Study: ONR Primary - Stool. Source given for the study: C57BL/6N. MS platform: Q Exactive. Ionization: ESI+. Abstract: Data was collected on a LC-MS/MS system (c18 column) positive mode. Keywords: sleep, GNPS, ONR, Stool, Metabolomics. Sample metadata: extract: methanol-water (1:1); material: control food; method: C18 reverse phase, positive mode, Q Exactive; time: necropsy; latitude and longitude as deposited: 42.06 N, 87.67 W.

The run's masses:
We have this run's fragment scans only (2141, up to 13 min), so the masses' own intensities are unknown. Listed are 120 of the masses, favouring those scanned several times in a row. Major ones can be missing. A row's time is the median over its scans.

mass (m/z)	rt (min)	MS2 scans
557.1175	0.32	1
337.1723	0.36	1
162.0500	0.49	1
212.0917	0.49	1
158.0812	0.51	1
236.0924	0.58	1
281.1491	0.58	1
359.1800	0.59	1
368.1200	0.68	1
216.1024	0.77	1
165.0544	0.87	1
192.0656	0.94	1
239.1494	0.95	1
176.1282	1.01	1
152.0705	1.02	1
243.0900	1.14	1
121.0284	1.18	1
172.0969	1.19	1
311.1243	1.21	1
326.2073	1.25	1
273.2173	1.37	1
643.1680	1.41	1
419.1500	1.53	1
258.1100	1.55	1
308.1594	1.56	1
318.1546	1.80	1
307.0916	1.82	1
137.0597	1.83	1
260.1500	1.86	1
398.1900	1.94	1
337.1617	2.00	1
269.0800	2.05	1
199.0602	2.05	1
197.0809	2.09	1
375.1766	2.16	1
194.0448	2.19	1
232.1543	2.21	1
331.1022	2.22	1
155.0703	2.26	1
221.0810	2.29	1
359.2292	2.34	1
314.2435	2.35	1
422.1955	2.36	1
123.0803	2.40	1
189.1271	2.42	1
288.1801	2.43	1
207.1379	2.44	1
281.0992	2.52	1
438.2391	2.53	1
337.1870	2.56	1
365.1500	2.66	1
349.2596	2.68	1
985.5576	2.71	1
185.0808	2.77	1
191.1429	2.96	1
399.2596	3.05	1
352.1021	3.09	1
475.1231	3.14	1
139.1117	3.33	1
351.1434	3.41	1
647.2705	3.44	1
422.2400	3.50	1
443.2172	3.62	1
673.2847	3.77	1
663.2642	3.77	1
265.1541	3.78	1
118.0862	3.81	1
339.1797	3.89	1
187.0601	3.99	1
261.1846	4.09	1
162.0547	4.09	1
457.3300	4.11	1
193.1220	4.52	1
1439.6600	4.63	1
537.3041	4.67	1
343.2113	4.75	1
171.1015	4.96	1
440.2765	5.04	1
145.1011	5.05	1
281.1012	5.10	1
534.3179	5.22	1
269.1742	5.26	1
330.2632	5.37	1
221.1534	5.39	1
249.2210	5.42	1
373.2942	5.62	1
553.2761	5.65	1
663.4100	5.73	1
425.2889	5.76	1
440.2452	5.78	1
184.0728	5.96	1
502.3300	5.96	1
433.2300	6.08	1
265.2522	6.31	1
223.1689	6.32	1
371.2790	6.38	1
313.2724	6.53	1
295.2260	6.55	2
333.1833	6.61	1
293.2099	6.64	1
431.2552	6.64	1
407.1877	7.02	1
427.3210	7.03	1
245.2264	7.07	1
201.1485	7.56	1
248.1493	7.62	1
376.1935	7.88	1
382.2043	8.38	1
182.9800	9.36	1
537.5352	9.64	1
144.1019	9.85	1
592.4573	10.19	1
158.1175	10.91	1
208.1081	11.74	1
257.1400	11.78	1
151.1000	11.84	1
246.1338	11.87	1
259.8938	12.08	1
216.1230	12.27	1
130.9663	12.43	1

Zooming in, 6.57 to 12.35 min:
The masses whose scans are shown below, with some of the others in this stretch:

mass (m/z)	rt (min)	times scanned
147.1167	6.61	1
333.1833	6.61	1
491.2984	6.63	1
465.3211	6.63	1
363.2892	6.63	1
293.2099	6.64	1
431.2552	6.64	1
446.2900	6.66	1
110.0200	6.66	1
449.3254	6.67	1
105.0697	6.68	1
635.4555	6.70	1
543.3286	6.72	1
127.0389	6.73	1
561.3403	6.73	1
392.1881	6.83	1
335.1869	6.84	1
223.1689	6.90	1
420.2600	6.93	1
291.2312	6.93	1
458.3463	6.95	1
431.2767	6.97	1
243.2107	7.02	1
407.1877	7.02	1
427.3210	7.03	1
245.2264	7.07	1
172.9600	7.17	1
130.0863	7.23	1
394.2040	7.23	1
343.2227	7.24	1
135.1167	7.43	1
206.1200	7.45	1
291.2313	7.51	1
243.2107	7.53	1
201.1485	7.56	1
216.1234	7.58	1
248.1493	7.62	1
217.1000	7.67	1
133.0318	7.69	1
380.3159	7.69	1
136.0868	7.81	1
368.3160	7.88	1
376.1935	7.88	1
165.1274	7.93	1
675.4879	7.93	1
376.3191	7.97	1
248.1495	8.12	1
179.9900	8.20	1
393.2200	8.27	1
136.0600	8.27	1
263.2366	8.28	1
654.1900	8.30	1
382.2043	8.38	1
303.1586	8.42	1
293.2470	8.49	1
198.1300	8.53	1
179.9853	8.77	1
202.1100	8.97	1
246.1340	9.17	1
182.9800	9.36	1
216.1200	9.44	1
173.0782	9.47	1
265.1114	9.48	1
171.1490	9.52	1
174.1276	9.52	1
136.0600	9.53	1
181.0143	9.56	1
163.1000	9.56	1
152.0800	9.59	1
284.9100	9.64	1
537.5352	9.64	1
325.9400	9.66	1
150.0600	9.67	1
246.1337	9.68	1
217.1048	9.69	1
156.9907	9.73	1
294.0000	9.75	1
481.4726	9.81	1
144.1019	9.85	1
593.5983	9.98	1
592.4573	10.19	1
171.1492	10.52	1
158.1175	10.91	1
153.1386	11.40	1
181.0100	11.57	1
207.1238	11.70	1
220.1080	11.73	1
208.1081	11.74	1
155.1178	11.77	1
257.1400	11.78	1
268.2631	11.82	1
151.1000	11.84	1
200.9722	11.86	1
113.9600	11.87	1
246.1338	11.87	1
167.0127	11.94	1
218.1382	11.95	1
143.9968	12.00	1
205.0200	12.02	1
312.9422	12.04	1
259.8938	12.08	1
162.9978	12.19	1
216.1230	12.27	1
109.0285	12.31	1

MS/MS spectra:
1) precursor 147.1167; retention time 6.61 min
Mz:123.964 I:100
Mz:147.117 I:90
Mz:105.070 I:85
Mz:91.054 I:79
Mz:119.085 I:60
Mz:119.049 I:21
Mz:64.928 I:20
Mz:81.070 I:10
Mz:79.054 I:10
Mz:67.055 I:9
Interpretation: Losses from the precursor: C2H4 to 119.085, C3H6 to 105.070, C4H8 to 91.054. Assigned product ions: 119.085 C9H11+, 105.070 C8H9+, 91.054 C7H7+, 81.070 C6H9+, 79.054 C6H7+, 67.055 C5H7+. Ion formula probably C11H15+.

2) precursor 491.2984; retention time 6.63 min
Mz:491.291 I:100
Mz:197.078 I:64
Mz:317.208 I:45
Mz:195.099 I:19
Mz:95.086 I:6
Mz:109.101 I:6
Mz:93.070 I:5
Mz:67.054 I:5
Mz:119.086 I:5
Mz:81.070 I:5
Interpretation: Fragments with one fitting formula: 119.086 C9H11+, 109.101 C8H13+, 95.086 C7H11+, 93.070 C7H9+, 67.054 C5H7+. Tentative formulas, best first: C26H44NaO7+, score 0.14.

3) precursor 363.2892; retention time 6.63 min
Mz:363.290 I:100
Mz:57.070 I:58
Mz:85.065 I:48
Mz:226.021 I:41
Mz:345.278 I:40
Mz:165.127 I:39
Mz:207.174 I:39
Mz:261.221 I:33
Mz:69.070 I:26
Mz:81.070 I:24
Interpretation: Losses from the precursor: H2O to 345.278. Fragment formulas: 345.278 C23H37O2+, 165.127 C11H17O+, 85.065 C5H9O+, 57.070 C4H9+. Ion formula probably C23H39O3+.

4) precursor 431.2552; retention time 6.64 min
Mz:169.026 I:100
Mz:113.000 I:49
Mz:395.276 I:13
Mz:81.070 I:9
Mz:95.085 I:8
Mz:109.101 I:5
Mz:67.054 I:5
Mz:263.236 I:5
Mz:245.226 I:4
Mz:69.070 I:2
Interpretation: Tentative formulas, best first: C22H40O6P+, score 0.74; C24H40KO4+, score 0.15; C27H36NaO3+, score 0.09. The first would be C22H39O6P as [M+H]+. Under C22H40O6P+: assigned product ions: 169.026 C4H10O5P+, 113.000 CH6O4P+, 81.070 C6H9+.

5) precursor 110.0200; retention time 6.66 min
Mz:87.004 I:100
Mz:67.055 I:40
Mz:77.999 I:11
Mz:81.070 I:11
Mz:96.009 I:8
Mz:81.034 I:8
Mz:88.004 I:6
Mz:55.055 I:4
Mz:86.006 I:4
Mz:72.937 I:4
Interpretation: No confident match or formula.

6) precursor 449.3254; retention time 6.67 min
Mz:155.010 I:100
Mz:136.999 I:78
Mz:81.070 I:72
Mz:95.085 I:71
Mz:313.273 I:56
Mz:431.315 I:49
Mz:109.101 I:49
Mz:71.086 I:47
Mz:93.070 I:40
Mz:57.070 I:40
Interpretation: Losses from the precursor: H2O to 431.315. Ion formula probably C27H45O5+. A better scan would help confirm this.

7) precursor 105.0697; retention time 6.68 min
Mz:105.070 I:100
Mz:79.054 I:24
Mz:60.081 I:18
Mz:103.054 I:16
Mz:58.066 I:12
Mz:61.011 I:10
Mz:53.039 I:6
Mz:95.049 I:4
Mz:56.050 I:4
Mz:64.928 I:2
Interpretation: Peaks explained: 79.054 C6H7+, 53.039 C4H5+. Composition C8H9+; not identified further.

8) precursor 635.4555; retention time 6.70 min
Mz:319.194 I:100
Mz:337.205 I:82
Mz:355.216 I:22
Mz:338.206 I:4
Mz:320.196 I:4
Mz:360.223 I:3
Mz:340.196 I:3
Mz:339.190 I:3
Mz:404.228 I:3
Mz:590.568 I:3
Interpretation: Ion formula probably C33H64NO10+. The selected precursor is its M+1 isotope peak.

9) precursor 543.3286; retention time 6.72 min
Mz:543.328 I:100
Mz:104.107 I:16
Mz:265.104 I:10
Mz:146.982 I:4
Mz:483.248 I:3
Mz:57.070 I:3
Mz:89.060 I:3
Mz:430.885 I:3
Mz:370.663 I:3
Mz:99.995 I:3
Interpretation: Ion formula probably C30H48NaO7+. A better scan would help confirm this.

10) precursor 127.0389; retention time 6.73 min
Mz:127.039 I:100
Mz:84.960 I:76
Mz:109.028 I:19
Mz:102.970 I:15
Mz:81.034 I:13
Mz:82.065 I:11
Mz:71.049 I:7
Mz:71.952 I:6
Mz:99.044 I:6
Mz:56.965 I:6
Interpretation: Losses from the precursor: H2O to 109.028, CH2O2 to 81.034. Assigned product ions: 109.028 C6H5O2+, 99.044 C5H7O2+, 81.034 C5H5O+, 71.049 C4H7O+. Ion formula probably C6H7O3+.

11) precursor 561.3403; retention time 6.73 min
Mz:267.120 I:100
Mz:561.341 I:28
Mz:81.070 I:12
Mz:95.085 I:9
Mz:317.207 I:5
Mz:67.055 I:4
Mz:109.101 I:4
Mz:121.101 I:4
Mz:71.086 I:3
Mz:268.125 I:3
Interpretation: Fragments with one fitting formula: 95.085 C7H11+, 81.070 C6H9+.

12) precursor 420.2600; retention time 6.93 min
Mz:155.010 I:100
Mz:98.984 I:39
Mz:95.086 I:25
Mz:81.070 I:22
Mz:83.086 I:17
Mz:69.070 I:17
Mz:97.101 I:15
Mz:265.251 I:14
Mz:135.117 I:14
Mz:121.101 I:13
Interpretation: Ion formula probably C21H40O6P+. The selected precursor is its M+1 isotope peak.

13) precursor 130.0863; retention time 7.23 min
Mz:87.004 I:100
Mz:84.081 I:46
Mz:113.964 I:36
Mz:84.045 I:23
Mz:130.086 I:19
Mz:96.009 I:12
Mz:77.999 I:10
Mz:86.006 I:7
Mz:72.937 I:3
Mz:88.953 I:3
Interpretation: Losses from the precursor: CH2O2 to 84.081, C2H6O to 84.045. Fragments: 84.081 C5H10N+, 84.045 C4H6NO+. Ion formula probably C6H12NO2+. Much of the strong signal is not assigned to this ion.

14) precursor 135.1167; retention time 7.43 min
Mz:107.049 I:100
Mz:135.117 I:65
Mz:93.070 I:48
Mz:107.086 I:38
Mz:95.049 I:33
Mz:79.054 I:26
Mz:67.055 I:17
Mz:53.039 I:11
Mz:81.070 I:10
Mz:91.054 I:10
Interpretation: Losses from the precursor: C2H4 to 107.086, C3H6 to 93.070, C4H8 to 79.054, C5H8 to 67.055. Peaks explained: 107.086 C8H11+, 93.070 C7H9+. Composition C10H15+; not identified further.

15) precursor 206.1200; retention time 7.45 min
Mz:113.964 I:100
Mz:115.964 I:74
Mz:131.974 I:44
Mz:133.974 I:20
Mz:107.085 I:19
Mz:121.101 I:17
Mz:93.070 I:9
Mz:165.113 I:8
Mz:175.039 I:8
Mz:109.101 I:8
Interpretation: No annotation.

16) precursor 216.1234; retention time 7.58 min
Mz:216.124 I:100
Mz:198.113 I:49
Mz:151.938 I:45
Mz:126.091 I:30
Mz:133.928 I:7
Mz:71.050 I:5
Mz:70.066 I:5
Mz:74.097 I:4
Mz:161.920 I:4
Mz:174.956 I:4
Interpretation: Losses from the precursor: H2O to 198.113, C6H10O4 to 70.066. Assigned product ions: 198.113 C10H16NO3+, 126.091 C7H12NO+, 74.097 C4H12N+, 71.050 C4H7O+, 70.066 C4H8N+. Likely formula C10H17NO4 ([M+H]+, ion C10H18NO4+).

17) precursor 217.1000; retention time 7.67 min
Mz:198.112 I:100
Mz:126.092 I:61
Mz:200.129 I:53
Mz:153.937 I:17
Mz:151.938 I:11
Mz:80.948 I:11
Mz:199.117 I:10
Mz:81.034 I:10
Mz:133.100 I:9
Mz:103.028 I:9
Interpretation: Fragments with one fitting formula: 126.092 C7H12NO+, 81.034 C5H5O+.

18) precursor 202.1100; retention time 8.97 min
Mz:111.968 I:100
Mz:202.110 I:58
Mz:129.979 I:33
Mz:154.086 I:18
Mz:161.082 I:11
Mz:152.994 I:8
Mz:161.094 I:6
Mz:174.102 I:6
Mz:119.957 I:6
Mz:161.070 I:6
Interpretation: Fragments with one fitting formula: 174.102 C10H12N3+, 161.082 C8H9N4+.

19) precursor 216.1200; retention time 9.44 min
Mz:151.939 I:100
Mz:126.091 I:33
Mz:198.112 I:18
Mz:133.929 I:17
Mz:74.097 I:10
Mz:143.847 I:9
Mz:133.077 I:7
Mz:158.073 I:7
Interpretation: Fragments with one fitting formula: 74.097 C4H12N+.

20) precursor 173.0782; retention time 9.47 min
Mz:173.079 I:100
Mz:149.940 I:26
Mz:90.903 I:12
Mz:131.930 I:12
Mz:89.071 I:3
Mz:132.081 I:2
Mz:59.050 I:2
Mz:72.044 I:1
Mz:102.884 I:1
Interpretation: Likely inorganic or metal-containing ion.

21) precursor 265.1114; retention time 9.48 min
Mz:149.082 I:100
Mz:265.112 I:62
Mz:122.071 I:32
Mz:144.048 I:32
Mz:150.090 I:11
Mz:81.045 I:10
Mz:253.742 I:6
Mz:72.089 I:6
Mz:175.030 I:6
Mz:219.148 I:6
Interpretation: Fragments: 149.082 C7H9N4+, 144.048 C6H10NOS+, 122.071 C6H8N3+. [M]+ of C12H17N4OS, probably Thiamine, Cc1ncc(C[n+]2csc(CCO)c2C)c(N)n1. Likely class: Diazines.
Structure candidates, most likely first:
  Thiamine, Cc1ncc(C[n+]2csc(CCO)c2C)c(N)n1 as [M]+ (79%)
  Cc1nc(N)cc(C[n+]2csc(CCO)c2C)n1 as [M]+ (7%)
  CC1=C(CCO)SC2Nc3nc(C)ncc3CN12 as [M+H]+ (4%)
  none of these (10%)

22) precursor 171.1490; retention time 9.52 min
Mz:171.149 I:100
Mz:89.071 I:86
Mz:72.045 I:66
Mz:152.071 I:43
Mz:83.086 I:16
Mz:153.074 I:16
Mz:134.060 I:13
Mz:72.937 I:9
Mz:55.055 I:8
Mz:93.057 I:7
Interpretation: Assigned product ions: 89.071 C3H9N2O+, 83.086 C6H11+, 72.045 C3H6NO+, 55.055 C4H7+. Tentatively 3-Cyclohexyl-1,1-dimethylurea, CN(C)C(=O)NC1CCCCC1 (C9H18N2O, [M+H]+).
Structure candidates for C9H18N2O [M+H]+, most likely first:
  3-Cyclohexyl-1,1-dimethylurea, CN(C)C(=O)NC1CCCCC1 (68%)
  none of these (32%)

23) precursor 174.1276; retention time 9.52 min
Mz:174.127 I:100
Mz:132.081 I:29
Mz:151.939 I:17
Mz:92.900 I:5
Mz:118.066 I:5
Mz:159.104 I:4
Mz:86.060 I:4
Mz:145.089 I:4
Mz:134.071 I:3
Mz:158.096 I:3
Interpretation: Losses from the precursor: C3H6 to 132.081, C4H8 to 118.066. Assigned product ions: 158.096 C11H12N+, 132.081 C9H10N+, 118.066 C8H8N+. [M+H]+ of C12H15N, probably 2,2,4-Trimethyl-1,2-dihydroquinoline, CC1=CC(C)(C)Nc2ccccc21.
Structure candidates for C12H15N [M+H]+, most likely first:
  2,2,4-Trimethyl-1,2-dihydroquinoline, CC1=CC(C)(C)Nc2ccccc21 (78%)
  none of these (22%)

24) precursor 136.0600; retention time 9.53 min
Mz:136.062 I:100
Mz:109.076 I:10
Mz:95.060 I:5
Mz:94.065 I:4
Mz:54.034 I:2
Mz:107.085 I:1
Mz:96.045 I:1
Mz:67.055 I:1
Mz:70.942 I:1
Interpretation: Fragments with one fitting formula: 67.055 C5H7+.

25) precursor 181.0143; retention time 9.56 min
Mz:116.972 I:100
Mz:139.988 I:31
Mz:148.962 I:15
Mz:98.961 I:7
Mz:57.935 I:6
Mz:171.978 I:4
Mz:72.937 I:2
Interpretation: Likely inorganic or metal-containing ion.

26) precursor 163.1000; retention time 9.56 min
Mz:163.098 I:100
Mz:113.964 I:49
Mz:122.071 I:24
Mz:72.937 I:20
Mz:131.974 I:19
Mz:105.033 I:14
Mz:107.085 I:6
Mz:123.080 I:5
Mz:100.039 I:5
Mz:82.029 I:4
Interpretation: Fragments with one fitting formula: 107.085 C8H11+.

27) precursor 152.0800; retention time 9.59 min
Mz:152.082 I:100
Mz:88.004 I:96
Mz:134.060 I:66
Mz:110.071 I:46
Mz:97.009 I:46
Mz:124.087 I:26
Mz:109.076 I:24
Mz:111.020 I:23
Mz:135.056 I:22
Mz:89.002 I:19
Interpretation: Fragments with one fitting formula: 110.071 C5H8N3+, 109.076 C6H9N2+. Often a marker: 110.071 (histidine immonium); isomers are possible.

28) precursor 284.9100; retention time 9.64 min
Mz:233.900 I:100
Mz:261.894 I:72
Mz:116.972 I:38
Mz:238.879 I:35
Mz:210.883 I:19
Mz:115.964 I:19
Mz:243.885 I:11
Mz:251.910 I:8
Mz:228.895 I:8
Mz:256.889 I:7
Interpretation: Likely inorganic or metal-containing ion.

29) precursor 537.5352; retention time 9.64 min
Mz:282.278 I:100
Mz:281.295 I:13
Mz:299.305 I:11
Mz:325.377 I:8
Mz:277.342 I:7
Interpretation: Assigned product ions: 282.278 C18H36NO+, 281.295 C18H37N2+. Tentatively N-[2-(hexadecanoylamino)ethyl]hexadecanamide, CCCCCCCCCCCCCCCC(=O)NCCNC(=O)CCCCCCCCCCCCCCC or a related isomer (C34H68N2O2, [M+H]+). Likely class: Fatty Acyls.
Structure candidates for C34H68N2O2 [M+H]+, most likely first:
  N-[2-(hexadecanoylamino)ethyl]hexadecanamide, CCCCCCCCCCCCCCCC(=O)NCCNC(=O)CCCCCCCCCCCCCCC (35%)
  none of these (65%)

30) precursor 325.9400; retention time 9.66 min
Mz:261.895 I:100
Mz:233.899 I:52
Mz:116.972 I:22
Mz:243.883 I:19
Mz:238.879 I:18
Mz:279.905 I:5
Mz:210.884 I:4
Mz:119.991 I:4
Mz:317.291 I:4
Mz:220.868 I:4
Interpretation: Likely inorganic or metal-containing ion.

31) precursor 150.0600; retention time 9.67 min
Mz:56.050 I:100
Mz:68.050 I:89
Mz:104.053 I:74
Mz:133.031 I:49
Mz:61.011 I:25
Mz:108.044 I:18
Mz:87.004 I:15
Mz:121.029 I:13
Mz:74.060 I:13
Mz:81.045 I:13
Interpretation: Fragments with one fitting formula: 74.060 C3H8NO+, 56.050 C3H6N+.

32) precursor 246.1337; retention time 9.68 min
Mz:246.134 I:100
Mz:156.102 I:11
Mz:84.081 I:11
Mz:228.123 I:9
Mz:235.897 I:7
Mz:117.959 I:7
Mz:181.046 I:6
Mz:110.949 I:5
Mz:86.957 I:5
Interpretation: Losses from the precursor: H2O to 228.123, C6H10O5 to 84.081. Fragment formulas: 228.123 C11H18NO4+, 156.102 C8H14NO2+, 84.081 C5H10N+. Ion formula probably C11H20NO5+.

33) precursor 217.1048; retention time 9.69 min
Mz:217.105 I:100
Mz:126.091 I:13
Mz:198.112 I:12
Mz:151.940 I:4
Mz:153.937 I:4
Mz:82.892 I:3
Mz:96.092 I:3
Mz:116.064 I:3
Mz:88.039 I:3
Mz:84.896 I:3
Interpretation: Likely inorganic or metal-containing ion. A better scan would help confirm this.

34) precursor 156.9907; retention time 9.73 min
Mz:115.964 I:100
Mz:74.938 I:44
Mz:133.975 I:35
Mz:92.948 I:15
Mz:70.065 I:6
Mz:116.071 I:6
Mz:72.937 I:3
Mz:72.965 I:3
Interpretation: Likely inorganic or metal-containing ion.

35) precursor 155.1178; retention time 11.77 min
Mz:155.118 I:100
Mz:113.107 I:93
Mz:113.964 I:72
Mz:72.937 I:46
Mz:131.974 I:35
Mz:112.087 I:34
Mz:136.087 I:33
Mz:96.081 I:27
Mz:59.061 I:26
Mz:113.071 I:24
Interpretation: Losses from the precursor: C2H2O to 113.107, C3H6 to 113.071. Fragment formulas: 113.107 C6H13N2+, 113.071 C5H9N2O+, 96.081 C6H10N+, 59.061 C2H7N2+. Ion formula probably C8H15N2O+.

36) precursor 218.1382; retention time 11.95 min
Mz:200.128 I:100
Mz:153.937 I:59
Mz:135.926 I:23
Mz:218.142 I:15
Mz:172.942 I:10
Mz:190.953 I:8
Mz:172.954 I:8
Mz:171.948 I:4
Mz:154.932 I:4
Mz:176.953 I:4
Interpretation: Losses from the precursor: H2O to 200.128. Ion formula probably C10H20NO4+.

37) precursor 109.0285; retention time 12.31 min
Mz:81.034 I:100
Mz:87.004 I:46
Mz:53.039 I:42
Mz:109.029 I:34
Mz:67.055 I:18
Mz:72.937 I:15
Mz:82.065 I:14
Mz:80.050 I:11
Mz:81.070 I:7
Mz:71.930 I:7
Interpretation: Losses from the precursor: CO to 81.034. Tentatively 5-Hydroxymethyl-2-furancarboxaldehyde, O=Cc1ccc(CO)o1 (C6H6O3, [M+H-H2O]+). A better scan would help confirm this.
Structure candidates, most likely first:
  5-Hydroxymethyl-2-furancarboxaldehyde, O=Cc1ccc(CO)o1 as [M+H-H2O]+ (51%)
  1,4-benzoquinone, O=C1C=CC(=O)C=C1 as [M+H]+ (3%)
  none of these (46%)

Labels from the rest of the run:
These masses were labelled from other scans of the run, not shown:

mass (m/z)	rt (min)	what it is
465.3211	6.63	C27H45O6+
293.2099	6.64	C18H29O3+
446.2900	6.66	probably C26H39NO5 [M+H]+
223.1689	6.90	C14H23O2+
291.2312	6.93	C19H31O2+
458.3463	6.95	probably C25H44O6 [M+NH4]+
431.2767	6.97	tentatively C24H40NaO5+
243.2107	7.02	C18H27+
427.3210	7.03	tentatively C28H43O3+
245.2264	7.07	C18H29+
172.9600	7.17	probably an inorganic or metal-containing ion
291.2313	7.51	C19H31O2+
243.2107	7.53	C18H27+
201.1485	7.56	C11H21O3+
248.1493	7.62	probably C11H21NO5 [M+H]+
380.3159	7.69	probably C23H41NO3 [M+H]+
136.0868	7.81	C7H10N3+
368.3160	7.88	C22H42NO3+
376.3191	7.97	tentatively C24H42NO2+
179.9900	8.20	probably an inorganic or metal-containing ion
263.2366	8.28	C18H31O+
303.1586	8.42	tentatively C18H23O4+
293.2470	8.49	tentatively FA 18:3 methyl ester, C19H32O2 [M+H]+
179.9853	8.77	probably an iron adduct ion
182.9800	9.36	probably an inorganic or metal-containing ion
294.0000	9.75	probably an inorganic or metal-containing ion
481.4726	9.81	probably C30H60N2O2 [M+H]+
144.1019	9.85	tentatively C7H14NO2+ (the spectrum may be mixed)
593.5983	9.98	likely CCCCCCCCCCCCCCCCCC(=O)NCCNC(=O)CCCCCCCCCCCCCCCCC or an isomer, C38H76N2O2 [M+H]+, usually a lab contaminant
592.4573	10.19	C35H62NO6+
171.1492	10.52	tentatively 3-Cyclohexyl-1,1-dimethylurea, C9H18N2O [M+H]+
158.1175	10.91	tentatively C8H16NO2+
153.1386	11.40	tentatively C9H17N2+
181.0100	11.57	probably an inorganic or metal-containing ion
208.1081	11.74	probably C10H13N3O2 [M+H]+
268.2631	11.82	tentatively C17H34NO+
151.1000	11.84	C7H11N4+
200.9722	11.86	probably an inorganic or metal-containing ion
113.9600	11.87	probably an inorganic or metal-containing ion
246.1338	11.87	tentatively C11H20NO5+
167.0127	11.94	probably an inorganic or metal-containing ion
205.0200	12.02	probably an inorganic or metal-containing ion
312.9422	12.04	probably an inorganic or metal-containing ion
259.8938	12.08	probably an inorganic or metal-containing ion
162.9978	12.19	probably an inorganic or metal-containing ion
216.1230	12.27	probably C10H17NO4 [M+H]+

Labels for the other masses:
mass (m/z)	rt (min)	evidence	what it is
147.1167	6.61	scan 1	tentatively C11H15+
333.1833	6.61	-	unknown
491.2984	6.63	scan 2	unknown
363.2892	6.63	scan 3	tentatively C23H39O3+
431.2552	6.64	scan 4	unknown
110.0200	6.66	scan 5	unknown
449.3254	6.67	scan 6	tentatively C27H45O5+
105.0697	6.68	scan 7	probably C8H9+
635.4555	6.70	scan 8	perhaps an isotope peak of C33H64NO10+
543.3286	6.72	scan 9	tentatively C30H48NaO7+
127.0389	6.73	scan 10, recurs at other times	tentatively C6H7O3+ (perhaps background, or a peak's tail)
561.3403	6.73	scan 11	unknown
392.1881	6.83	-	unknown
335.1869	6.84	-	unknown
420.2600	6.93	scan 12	perhaps an isotope peak of C21H40O6P+
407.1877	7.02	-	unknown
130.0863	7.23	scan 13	tentatively C6H12NO2+ (the spectrum may be mixed)
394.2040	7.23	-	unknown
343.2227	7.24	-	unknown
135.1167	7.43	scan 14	C10H15+
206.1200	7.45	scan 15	unknown
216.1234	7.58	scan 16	probably C10H17NO4 [M+H]+
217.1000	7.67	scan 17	unknown
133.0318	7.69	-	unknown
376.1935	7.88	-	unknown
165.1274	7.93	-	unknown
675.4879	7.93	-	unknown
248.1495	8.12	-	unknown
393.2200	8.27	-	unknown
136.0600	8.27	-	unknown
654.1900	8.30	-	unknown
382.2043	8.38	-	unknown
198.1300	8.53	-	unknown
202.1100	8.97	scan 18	unknown
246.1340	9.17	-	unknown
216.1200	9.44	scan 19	unknown
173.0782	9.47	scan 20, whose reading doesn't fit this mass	unknown
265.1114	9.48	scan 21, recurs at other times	likely Thiamine, C12H17N4OS [M]+ (perhaps background, or a peak's tail)
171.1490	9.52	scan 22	tentatively 3-Cyclohexyl-1,1-dimethylurea, C9H18N2O [M+H]+
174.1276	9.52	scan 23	likely 2,2,4-Trimethyl-1,2-dihydroquinoline, C12H15N [M+H]+, usually a lab contaminant
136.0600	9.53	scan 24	unknown
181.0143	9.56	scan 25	probably an inorganic or metal-containing ion
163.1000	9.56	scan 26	unknown
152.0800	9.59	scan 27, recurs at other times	unknown (perhaps background, or a peak's tail)
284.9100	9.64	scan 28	probably an inorganic or metal-containing ion
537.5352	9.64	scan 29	tentatively N-[2-(hexadecanoylamino)ethyl]hexadecanamide or an isomer, C34H68N2O2 [M+H]+, usually a lab contaminant
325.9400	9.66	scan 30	probably an inorganic or metal-containing ion
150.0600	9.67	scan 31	unknown
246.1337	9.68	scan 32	tentatively C11H20NO5+
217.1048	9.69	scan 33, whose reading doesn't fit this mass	unknown
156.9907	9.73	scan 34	probably an inorganic or metal-containing ion
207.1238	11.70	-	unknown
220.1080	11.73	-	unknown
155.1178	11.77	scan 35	tentatively C8H15N2O+
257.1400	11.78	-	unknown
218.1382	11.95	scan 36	tentatively C10H20NO4+
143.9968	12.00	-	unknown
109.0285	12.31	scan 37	tentatively 5-Hydroxymethyl-2-furancarboxaldehyde, C6H6O3 [M+H-H2O]+